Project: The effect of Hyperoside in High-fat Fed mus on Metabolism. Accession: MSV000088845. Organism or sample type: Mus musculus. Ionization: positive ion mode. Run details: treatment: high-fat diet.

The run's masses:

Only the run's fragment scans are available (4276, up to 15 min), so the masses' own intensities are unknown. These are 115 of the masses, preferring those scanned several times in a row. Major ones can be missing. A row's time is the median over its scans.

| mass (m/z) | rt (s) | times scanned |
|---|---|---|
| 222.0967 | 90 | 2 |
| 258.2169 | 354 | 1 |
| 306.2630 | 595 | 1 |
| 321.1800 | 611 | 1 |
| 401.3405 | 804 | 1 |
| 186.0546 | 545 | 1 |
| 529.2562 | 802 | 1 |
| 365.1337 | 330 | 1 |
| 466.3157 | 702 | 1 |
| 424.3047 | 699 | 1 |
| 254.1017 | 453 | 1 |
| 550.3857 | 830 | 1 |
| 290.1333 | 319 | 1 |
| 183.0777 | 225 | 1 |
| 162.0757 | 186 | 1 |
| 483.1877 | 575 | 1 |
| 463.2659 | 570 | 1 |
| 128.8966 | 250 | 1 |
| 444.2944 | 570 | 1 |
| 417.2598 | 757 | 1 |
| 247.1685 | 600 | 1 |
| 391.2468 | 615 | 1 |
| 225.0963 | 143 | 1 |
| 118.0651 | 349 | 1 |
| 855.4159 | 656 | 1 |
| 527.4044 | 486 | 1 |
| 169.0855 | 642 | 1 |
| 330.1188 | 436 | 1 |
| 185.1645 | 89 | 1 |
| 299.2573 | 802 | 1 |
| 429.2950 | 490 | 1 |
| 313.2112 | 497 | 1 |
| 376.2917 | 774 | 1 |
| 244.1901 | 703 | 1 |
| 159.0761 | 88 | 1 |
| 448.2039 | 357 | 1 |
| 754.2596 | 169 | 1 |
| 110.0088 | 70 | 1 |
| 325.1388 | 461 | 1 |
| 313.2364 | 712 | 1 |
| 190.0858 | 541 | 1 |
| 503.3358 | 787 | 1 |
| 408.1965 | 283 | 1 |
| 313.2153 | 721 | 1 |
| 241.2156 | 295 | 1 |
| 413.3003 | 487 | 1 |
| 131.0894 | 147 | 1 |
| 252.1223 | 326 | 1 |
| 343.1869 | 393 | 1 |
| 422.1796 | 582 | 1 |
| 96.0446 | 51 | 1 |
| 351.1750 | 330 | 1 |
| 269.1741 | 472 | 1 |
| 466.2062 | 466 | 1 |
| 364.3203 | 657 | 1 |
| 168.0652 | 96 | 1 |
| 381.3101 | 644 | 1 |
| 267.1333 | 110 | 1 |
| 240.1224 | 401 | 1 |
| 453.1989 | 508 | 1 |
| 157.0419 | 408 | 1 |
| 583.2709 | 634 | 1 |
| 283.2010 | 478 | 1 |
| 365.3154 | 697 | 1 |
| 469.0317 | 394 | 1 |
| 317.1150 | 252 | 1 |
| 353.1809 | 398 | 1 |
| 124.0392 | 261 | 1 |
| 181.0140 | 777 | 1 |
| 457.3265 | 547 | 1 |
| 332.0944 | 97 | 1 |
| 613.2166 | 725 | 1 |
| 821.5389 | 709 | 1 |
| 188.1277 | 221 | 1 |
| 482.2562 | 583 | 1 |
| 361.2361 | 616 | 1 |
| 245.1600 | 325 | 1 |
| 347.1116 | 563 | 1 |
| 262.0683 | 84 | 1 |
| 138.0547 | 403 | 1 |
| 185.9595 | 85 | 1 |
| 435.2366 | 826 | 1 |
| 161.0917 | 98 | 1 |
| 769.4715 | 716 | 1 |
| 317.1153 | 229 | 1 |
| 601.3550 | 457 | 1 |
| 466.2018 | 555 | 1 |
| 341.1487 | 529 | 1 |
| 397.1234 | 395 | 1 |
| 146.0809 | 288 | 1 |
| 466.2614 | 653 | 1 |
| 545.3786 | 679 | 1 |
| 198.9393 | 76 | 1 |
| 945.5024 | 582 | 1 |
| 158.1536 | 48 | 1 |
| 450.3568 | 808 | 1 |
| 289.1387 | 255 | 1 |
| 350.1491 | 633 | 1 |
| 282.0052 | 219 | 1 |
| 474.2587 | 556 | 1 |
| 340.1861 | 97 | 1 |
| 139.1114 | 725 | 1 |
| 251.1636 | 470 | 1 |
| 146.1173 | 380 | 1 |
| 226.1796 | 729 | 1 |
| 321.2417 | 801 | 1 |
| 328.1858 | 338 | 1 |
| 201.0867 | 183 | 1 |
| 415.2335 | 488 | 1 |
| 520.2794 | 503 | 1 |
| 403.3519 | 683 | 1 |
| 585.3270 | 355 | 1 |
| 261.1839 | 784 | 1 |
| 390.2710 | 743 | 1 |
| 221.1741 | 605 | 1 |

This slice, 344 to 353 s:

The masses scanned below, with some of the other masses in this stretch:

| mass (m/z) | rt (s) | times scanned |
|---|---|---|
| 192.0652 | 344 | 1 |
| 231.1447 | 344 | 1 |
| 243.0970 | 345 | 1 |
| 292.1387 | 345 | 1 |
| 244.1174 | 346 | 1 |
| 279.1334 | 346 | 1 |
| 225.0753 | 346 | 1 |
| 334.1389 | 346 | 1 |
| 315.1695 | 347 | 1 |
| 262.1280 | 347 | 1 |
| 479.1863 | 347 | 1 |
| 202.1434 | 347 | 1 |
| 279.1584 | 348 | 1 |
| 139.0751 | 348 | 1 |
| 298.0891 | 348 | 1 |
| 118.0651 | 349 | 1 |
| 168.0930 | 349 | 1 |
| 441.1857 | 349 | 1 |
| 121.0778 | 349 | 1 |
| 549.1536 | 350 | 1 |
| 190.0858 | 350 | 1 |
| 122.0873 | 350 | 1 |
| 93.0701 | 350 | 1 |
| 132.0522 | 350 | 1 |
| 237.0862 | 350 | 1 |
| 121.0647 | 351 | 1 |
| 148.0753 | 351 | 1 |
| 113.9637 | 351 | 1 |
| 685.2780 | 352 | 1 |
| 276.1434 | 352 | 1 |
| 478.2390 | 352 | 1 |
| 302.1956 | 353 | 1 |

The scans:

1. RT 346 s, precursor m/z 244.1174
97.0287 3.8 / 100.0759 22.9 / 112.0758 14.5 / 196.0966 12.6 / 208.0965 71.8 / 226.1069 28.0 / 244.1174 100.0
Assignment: Ion formula C11H18NO5+; adduct and structure open.
Annotated peaks: 97.0287 = C5H5O2+; 100.0759 = C5H10NO+; 112.0758 = C6H10NO+; 196.0966 = C10H14NO3+; 208.0965 = C11H14NO3+; 226.1069 = C11H16NO4+; 244.1174 = C11H18NO5+ precursor

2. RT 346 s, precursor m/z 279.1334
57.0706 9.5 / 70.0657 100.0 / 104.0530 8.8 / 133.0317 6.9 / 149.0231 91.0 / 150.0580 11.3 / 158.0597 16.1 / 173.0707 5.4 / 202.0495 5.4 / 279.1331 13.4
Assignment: Likely formula C14H18N2O4 ([M+H]+, ion C14H19N2O4+). Class: Carboxylic acids and derivatives.
Structure candidates for C14H18N2O4 [M+H]+, most likely first: prolyltyrosine, O=C(O)C(Cc1ccc(O)cc1)NC(=O)C1CCCN1: 0.49; O=CN(C1CCCN1)C(Cc1ccc(O)cc1)C(=O)O: 0.03; none of these: 0.48
Annotated peaks: 57.0706 = C4H9+; 70.0657 = C4H8N+; 149.0231 = C8H5O3+; 158.0597 = C10H8NO+; 173.0707 = C10H9N2O+; 202.0495 = C11H8NO3+; 279.1331 = C14H19N2O4+ precursor

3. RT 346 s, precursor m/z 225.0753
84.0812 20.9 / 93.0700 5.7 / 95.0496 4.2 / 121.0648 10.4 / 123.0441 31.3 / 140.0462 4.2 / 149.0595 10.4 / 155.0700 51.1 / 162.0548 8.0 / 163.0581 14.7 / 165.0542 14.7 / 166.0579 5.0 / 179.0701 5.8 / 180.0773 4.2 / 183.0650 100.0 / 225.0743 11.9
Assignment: Level 4: C11H13O5+.
Annotated peaks: 93.0700 = C7H9+; 95.0496 = C6H7O+; 121.0648 = C8H9O+; 123.0441 = C7H7O2+; 149.0595 = C9H9O2+; 155.0700 = C8H11O3+; 165.0542 = C9H9O3+; 179.0701 = C10H11O3+; 183.0650 = C9H11O4+; 225.0743 = C11H13O5+ precursor

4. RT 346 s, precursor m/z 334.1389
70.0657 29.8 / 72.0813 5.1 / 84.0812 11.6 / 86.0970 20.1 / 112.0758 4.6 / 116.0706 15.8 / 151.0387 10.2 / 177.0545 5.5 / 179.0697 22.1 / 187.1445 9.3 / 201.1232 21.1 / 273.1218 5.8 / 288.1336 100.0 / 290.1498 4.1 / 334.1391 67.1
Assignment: Likely formula C16H19N3O5 ([M+H]+, ion C16H20N3O5+).
Annotated peaks: 70.0657 = C4H8N+; 72.0813 = C4H10N+; 84.0812 = C5H10N+; 86.0970 = C5H12N+; 112.0758 = C6H10NO+; 116.0706 = C5H10NO2+; 151.0387 = C8H7O3+; 177.0545 = C10H9O3+; 179.0697 = C10H11O3+; 288.1336 = C15H18N3O3+; 290.1498 = C15H20N3O3+; 334.1391 = C16H20N3O5+ precursor

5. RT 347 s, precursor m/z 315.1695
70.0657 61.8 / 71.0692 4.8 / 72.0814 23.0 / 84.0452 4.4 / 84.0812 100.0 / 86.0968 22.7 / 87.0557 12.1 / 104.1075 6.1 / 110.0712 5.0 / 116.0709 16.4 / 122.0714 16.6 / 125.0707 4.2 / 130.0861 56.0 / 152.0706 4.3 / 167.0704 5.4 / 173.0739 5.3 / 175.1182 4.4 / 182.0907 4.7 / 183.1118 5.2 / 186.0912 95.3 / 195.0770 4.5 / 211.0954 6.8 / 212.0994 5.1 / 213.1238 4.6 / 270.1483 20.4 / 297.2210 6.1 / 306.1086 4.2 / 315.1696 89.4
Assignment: Precursor loses CH3NO to 270.1483. Small ions: 167.0704 C9H11O3+, 130.0861 C6H12NO2+, 122.0714 C6H8N3+, 116.0709 C5H10NO2+, 87.0557 C3H7N2O+, 86.0968 C5H12N+, 84.0812 C5H10N+. Often a marker: 86.0968 (leucine or isoleucine immonium), 84.0812 (lysine or pipecolate immonium); isomers are possible. No confident formula. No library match.

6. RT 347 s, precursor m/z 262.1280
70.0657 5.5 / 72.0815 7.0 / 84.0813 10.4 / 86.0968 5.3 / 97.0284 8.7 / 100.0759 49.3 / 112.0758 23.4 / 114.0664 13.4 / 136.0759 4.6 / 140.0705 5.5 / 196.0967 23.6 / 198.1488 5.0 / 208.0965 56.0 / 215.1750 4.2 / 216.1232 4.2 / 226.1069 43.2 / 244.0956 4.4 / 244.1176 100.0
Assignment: Likely formula C11H19NO6 ([M+H]+, ion C11H20NO6+).
Structure candidates for C11H19NO6 [M+H]+, most likely first: O=C1CCCCN1CC1(O)OC(CO)C(O)C1O (in silico): 0.12; CC1CCC(=O)N1CC1(O)OCC(O)C(O)C1O: 0.07; O=C1CCCCN1CC1(O)OCC(O)C(O)C1O (in silico): 0.05; O=C1CCCCN1C1OC(CO)C(O)C(O)C1O: 0.05; none of these: 0.71
Annotated peaks: 70.0657 = C4H8N+; 72.0815 = C4H10N+; 84.0813 = C5H10N+; 86.0968 = C5H12N+; 97.0284 = C5H5O2+; 100.0759 = C5H10NO+; 112.0758 = C6H10NO+; 136.0759 = C8H10NO+; 140.0705 = C7H10NO2+; 196.0967 = C10H14NO3+; 208.0965 = C11H14NO3+; 216.1232 = C10H18NO4+; 226.1069 = C11H16NO4+; 244.1176 = C11H18NO5+

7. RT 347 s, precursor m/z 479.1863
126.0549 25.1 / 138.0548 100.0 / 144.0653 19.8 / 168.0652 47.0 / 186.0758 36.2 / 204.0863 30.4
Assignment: [M+H-H2O]+ of C19H32N2O13; probably (NAG)(NAM)-None, CC(=O)NC1C(OC2C(CO)OC(O)C(NC(C)=O)C2OC(C)C(=O)O)OC(CO)C(O)C1O or a near isomer.
Structure candidates, most likely first: (NAG)(NAM)-None, CC(=O)NC1C(OC2C(CO)OC(O)C(NC(C)=O)C2OC(C)C(=O)O)OC(CO)C(O)C1O as [M+H-H2O]+: 0.24; (NAG)(anNAM)-None, CC(=O)NC1C(OC2C3COC(O3)C(NC(C)=O)C2OC(C)C(=O)O)OC(CO)C(O)C1O as [M+H]+: 0.07; beta-MurNAc-(1->4)-GlcpNAc, CC(=O)NC1C(O)OC(CO)C(OC2OC(CO)C(O)C(OC(C)C(=O)O)C2NC(C)=O)C1O as [M+H-H2O]+: 0.07; CC(=O)NC1C(OC(=O)C(C)OC2C(O)C(CO)OC(O)C2NC(C)=O)OC(CO)C(O)C1O as [M+H-H2O]+: 0.03; none of these: 0.59
Annotated peaks: 126.0549 = C6H8NO2+; 138.0548 = C7H8NO2+; 144.0653 = C6H10NO3+; 168.0652 = C8H10NO3+; 186.0758 = C8H12NO4+; 204.0863 = C8H14NO5+

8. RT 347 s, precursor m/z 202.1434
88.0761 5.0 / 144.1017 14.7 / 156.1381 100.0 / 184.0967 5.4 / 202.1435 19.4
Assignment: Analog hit: a known compound | CCC(C)C(NCC(O)C(O)CO)C(=O)O | [M+H]+ | delta -34.0055 | -H2O2. That gives C10H19NO3 ([M+H]+). Most simply H2O2 fewer, position undetermined. The link is tentative.
Annotated peaks: 144.1017 = C7H14NO2+; 156.1381 = C9H18NO+; 202.1435 = C10H20NO3+ precursor

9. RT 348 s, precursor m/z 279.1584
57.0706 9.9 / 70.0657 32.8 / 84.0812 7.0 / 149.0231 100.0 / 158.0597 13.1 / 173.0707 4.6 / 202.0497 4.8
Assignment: Small ions: 84.0812 C5H10N+. No confident formula. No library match.

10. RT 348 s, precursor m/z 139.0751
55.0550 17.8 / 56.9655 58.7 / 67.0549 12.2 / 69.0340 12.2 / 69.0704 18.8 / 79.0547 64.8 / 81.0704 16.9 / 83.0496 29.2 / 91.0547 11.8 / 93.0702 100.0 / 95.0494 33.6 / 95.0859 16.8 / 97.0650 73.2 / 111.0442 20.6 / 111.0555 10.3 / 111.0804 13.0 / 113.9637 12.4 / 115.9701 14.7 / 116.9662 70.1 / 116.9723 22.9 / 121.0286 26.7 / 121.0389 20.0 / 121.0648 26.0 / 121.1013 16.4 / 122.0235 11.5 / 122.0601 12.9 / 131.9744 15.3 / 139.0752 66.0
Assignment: Ion formula C8H11O2+; adduct and structure open.
Annotated peaks: 55.0550 = C4H7+; 67.0549 = C5H7+; 69.0340 = C4H5O+; 69.0704 = C5H9+; 79.0547 = C6H7+; 81.0704 = C6H9+; 83.0496 = C5H7O+; 91.0547 = C7H7+; 93.0702 = C7H9+; 95.0494 = C6H7O+; 95.0859 = C7H11+; 97.0650 = C6H9O+; 111.0442 = C6H7O2+; 111.0804 = C7H11O+; 121.0648 = C8H9O+; 139.0752 = C8H11O2+ precursor

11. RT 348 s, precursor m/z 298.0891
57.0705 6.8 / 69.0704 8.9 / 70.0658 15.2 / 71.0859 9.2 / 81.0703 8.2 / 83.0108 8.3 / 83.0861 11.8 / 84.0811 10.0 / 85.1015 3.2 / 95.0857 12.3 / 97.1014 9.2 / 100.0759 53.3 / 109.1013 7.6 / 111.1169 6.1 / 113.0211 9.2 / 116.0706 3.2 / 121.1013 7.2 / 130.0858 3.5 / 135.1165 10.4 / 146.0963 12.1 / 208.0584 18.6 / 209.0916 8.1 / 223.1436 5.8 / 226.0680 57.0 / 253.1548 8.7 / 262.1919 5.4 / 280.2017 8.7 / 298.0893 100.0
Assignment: Tentative composition C11H17NNaO7+. This spectrum alone may not be enough to confirm it.
Structure candidates for C11H17NO7 [M+Na]+, most likely first: CC(O)=NC1C2OCC(O2)C(O)C1OC(C)C(=O)O: 0.30; CC(=O)NC1C2COC(O2)C(O)C1OC(C)C(=O)O: 0.03; none of these: 0.67
Annotated peaks: 57.0705 = C4H9+; 69.0704 = C5H9+; 70.0658 = C4H8N+; 71.0859 = C5H11+; 81.0703 = C6H9+; 83.0108 = C2H4NaO2+; 83.0861 = C6H11+; 84.0811 = C5H10N+; 85.1015 = C6H13+; 95.0857 = C7H11+; 97.1014 = C7H13+; 100.0759 = C5H10NO+; 109.1013 = C8H13+; 111.1169 = C8H15+; 113.0211 = C3H6NaO3+; 116.0706 = C5H10NO2+; 121.1013 = C9H13+; 130.0858 = C6H12NO2+; 146.0963 = C10H12N+; 208.0584 = C8H11NNaO4+; 226.0680 = C8H13NNaO5+; 298.0893 = C11H17NNaO7+ precursor

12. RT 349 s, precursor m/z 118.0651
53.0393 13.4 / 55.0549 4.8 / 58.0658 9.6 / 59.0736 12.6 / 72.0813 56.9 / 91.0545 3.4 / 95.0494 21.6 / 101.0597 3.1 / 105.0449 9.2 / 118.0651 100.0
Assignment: Ion formula C8H8N+; adduct and structure open.

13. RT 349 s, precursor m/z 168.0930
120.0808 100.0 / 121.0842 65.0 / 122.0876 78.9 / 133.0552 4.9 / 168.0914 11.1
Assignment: Precursor loses CH2O2 to 122.0876. No confident formula. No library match.

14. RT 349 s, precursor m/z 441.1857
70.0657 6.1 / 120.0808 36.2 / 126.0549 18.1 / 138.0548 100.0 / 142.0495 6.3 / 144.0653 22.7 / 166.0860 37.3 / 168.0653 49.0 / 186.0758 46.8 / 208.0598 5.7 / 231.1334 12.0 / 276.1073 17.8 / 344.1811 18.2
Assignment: Likely formula C20H28N2O9 ([M+H]+, ion C20H29N2O9+).
Annotated peaks: 70.0657 = C4H8N+; 120.0808 = C8H10N+; 126.0549 = C6H8NO2+; 138.0548 = C7H8NO2+; 142.0495 = C6H8NO3+; 144.0653 = C6H10NO3+; 166.0860 = C9H12NO2+; 168.0653 = C8H10NO3+; 186.0758 = C8H12NO4+; 208.0598 = C10H10NO4+; 231.1334 = C10H19N2O4+; 276.1073 = C11H18NO7+

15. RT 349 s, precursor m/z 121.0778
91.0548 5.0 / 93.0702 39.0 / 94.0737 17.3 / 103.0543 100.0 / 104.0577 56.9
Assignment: Small ions: 93.0702 C7H9+. No confident formula. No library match.

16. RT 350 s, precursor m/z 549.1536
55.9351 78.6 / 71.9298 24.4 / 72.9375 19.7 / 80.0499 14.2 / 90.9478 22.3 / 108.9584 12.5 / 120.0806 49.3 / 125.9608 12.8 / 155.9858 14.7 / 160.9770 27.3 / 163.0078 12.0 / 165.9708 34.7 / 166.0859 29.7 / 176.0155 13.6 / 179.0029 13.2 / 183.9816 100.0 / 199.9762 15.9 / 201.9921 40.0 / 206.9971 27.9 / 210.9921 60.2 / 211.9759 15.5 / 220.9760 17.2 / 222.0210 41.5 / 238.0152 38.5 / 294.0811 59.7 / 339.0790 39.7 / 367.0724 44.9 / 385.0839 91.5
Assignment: Small ions: 120.0806 C8H10N+, 80.0499 C5H6N+. Often a marker: 120.0806 (phenylalanine immonium); isomers are possible. No confident formula. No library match.

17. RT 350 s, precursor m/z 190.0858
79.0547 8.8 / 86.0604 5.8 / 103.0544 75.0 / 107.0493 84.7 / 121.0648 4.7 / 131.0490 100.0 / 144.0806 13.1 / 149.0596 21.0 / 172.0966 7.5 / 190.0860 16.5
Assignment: Ion formula C11H12NO2+; adduct and structure open.
Annotated peaks: 79.0547 = C6H7+; 86.0604 = C4H8NO+; 103.0544 = C8H7+; 107.0493 = C7H7O+; 121.0648 = C8H9O+; 131.0490 = C9H7O+; 144.0806 = C10H10N+; 149.0596 = C9H9O2+; 190.0860 = C11H12NO2+ precursor

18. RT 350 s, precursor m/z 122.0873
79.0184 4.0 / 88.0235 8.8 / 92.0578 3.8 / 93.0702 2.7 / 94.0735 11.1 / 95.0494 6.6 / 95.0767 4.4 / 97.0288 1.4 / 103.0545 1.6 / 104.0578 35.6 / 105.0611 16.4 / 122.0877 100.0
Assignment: No confident formula. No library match.

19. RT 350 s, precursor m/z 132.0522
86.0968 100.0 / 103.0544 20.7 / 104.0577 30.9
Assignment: Precursor loses CO to 104.0577. No confident formula. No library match.

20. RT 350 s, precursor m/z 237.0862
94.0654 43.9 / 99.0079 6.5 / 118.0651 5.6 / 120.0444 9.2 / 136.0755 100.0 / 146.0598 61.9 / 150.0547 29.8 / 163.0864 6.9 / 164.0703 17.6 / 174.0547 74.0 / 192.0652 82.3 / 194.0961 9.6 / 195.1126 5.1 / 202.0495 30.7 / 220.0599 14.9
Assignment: Formylkynurenine, C11H12N2O4, [M+H]+, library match (level 2). SMILES NC(CC(=O)c1ccccc1NC=O)C(=O)O.
Annotated peaks: 94.0654 = C6H8N+; 99.0079 = C4H3O3+; 118.0651 = C8H8N+; 120.0444 = C7H6NO+; 136.0755 = C8H10NO+; 146.0598 = C9H8NO+; 150.0547 = C8H8NO2+; 163.0864 = C9H11N2O+; 164.0703 = C9H10NO2+; 174.0547 = C10H8NO2+; 192.0652 = C10H10NO3+; 202.0495 = C11H8NO3+; 220.0599 = C11H10NO4+

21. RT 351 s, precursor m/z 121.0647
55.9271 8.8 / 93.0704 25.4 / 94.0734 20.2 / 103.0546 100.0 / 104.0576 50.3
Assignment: Ion formula C8H9O+; adduct and structure open.
Annotated peaks: 93.0704 = C7H9+; 103.0546 = C8H7+

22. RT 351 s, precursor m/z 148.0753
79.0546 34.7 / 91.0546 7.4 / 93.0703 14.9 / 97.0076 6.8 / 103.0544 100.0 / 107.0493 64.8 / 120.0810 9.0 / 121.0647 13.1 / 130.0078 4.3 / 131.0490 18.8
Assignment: Ion formula C9H10NO+; adduct and structure open.
Annotated peaks: 79.0546 = C6H7+; 91.0546 = C7H7+; 93.0703 = C7H9+; 103.0544 = C8H7+; 107.0493 = C7H7O+; 120.0810 = C8H10N+; 121.0647 = C8H9O+; 131.0490 = C9H7O+

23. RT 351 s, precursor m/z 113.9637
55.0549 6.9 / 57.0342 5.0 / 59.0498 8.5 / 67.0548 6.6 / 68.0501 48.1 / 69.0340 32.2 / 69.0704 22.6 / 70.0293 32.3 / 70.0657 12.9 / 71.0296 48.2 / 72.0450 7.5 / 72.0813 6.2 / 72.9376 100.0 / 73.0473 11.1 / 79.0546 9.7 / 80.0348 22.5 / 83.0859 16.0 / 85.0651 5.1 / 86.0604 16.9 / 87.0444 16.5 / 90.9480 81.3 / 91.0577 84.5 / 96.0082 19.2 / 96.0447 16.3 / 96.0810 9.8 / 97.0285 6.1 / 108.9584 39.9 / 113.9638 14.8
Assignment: No confident formula. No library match.

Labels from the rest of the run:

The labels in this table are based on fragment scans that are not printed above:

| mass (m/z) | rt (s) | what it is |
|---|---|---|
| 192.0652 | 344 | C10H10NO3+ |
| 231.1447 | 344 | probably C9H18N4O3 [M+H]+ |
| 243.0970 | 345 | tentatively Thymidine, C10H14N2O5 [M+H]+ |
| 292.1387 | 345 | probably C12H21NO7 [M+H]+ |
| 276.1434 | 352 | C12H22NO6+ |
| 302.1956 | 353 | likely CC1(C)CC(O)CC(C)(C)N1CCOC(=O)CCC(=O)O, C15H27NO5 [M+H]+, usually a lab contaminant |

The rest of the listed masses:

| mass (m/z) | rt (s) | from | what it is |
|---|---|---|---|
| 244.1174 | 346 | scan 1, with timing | probably [M+H-H2O]+ of the molecule that gives 262.1280 (C11H19NO6) |
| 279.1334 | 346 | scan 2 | probably C14H18N2O4 [M+H]+ |
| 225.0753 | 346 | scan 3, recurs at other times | C11H13O5+ (perhaps background, or a peak's tail) |
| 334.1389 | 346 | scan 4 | probably C16H19N3O5 [M+H]+ |
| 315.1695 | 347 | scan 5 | unassigned |
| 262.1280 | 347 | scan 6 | probably C11H19NO6 [M+H]+ |
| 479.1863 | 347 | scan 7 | likely (NAG)(NAM)-None or an isomer, C19H32N2O13 [M+H-H2O]+ |
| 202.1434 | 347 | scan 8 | probably C10H19NO3 [M+H]+ |
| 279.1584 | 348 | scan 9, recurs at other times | unassigned (perhaps background, or a peak's tail) |
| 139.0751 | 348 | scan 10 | C8H11O2+ |
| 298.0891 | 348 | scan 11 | tentatively C11H17NNaO7+ |
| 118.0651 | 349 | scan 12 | probably C8H8N+ |
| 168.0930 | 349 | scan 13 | unassigned |
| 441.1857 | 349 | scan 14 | probably C20H28N2O9 [M+H]+ |
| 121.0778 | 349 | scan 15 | unassigned |
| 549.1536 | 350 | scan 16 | unassigned |
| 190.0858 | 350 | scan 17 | C11H12NO2+ |
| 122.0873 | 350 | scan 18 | unassigned |
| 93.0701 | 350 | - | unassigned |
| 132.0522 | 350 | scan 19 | unassigned |
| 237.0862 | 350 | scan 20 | putatively Formylkynurenine, C11H12N2O4 [M+H]+ |
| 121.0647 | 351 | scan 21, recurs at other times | C8H9O+ (perhaps background, or a peak's tail) |
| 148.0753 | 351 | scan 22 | C9H10NO+ |
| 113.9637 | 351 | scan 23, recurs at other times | unassigned (perhaps background, or a peak's tail) |
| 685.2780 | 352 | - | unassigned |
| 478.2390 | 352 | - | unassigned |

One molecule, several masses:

- At 347 s, 2 masses probably come from one molecule, C11H19NO6: 262.1280 [M+H]+ and 244.1174 [M+H-H2O]+.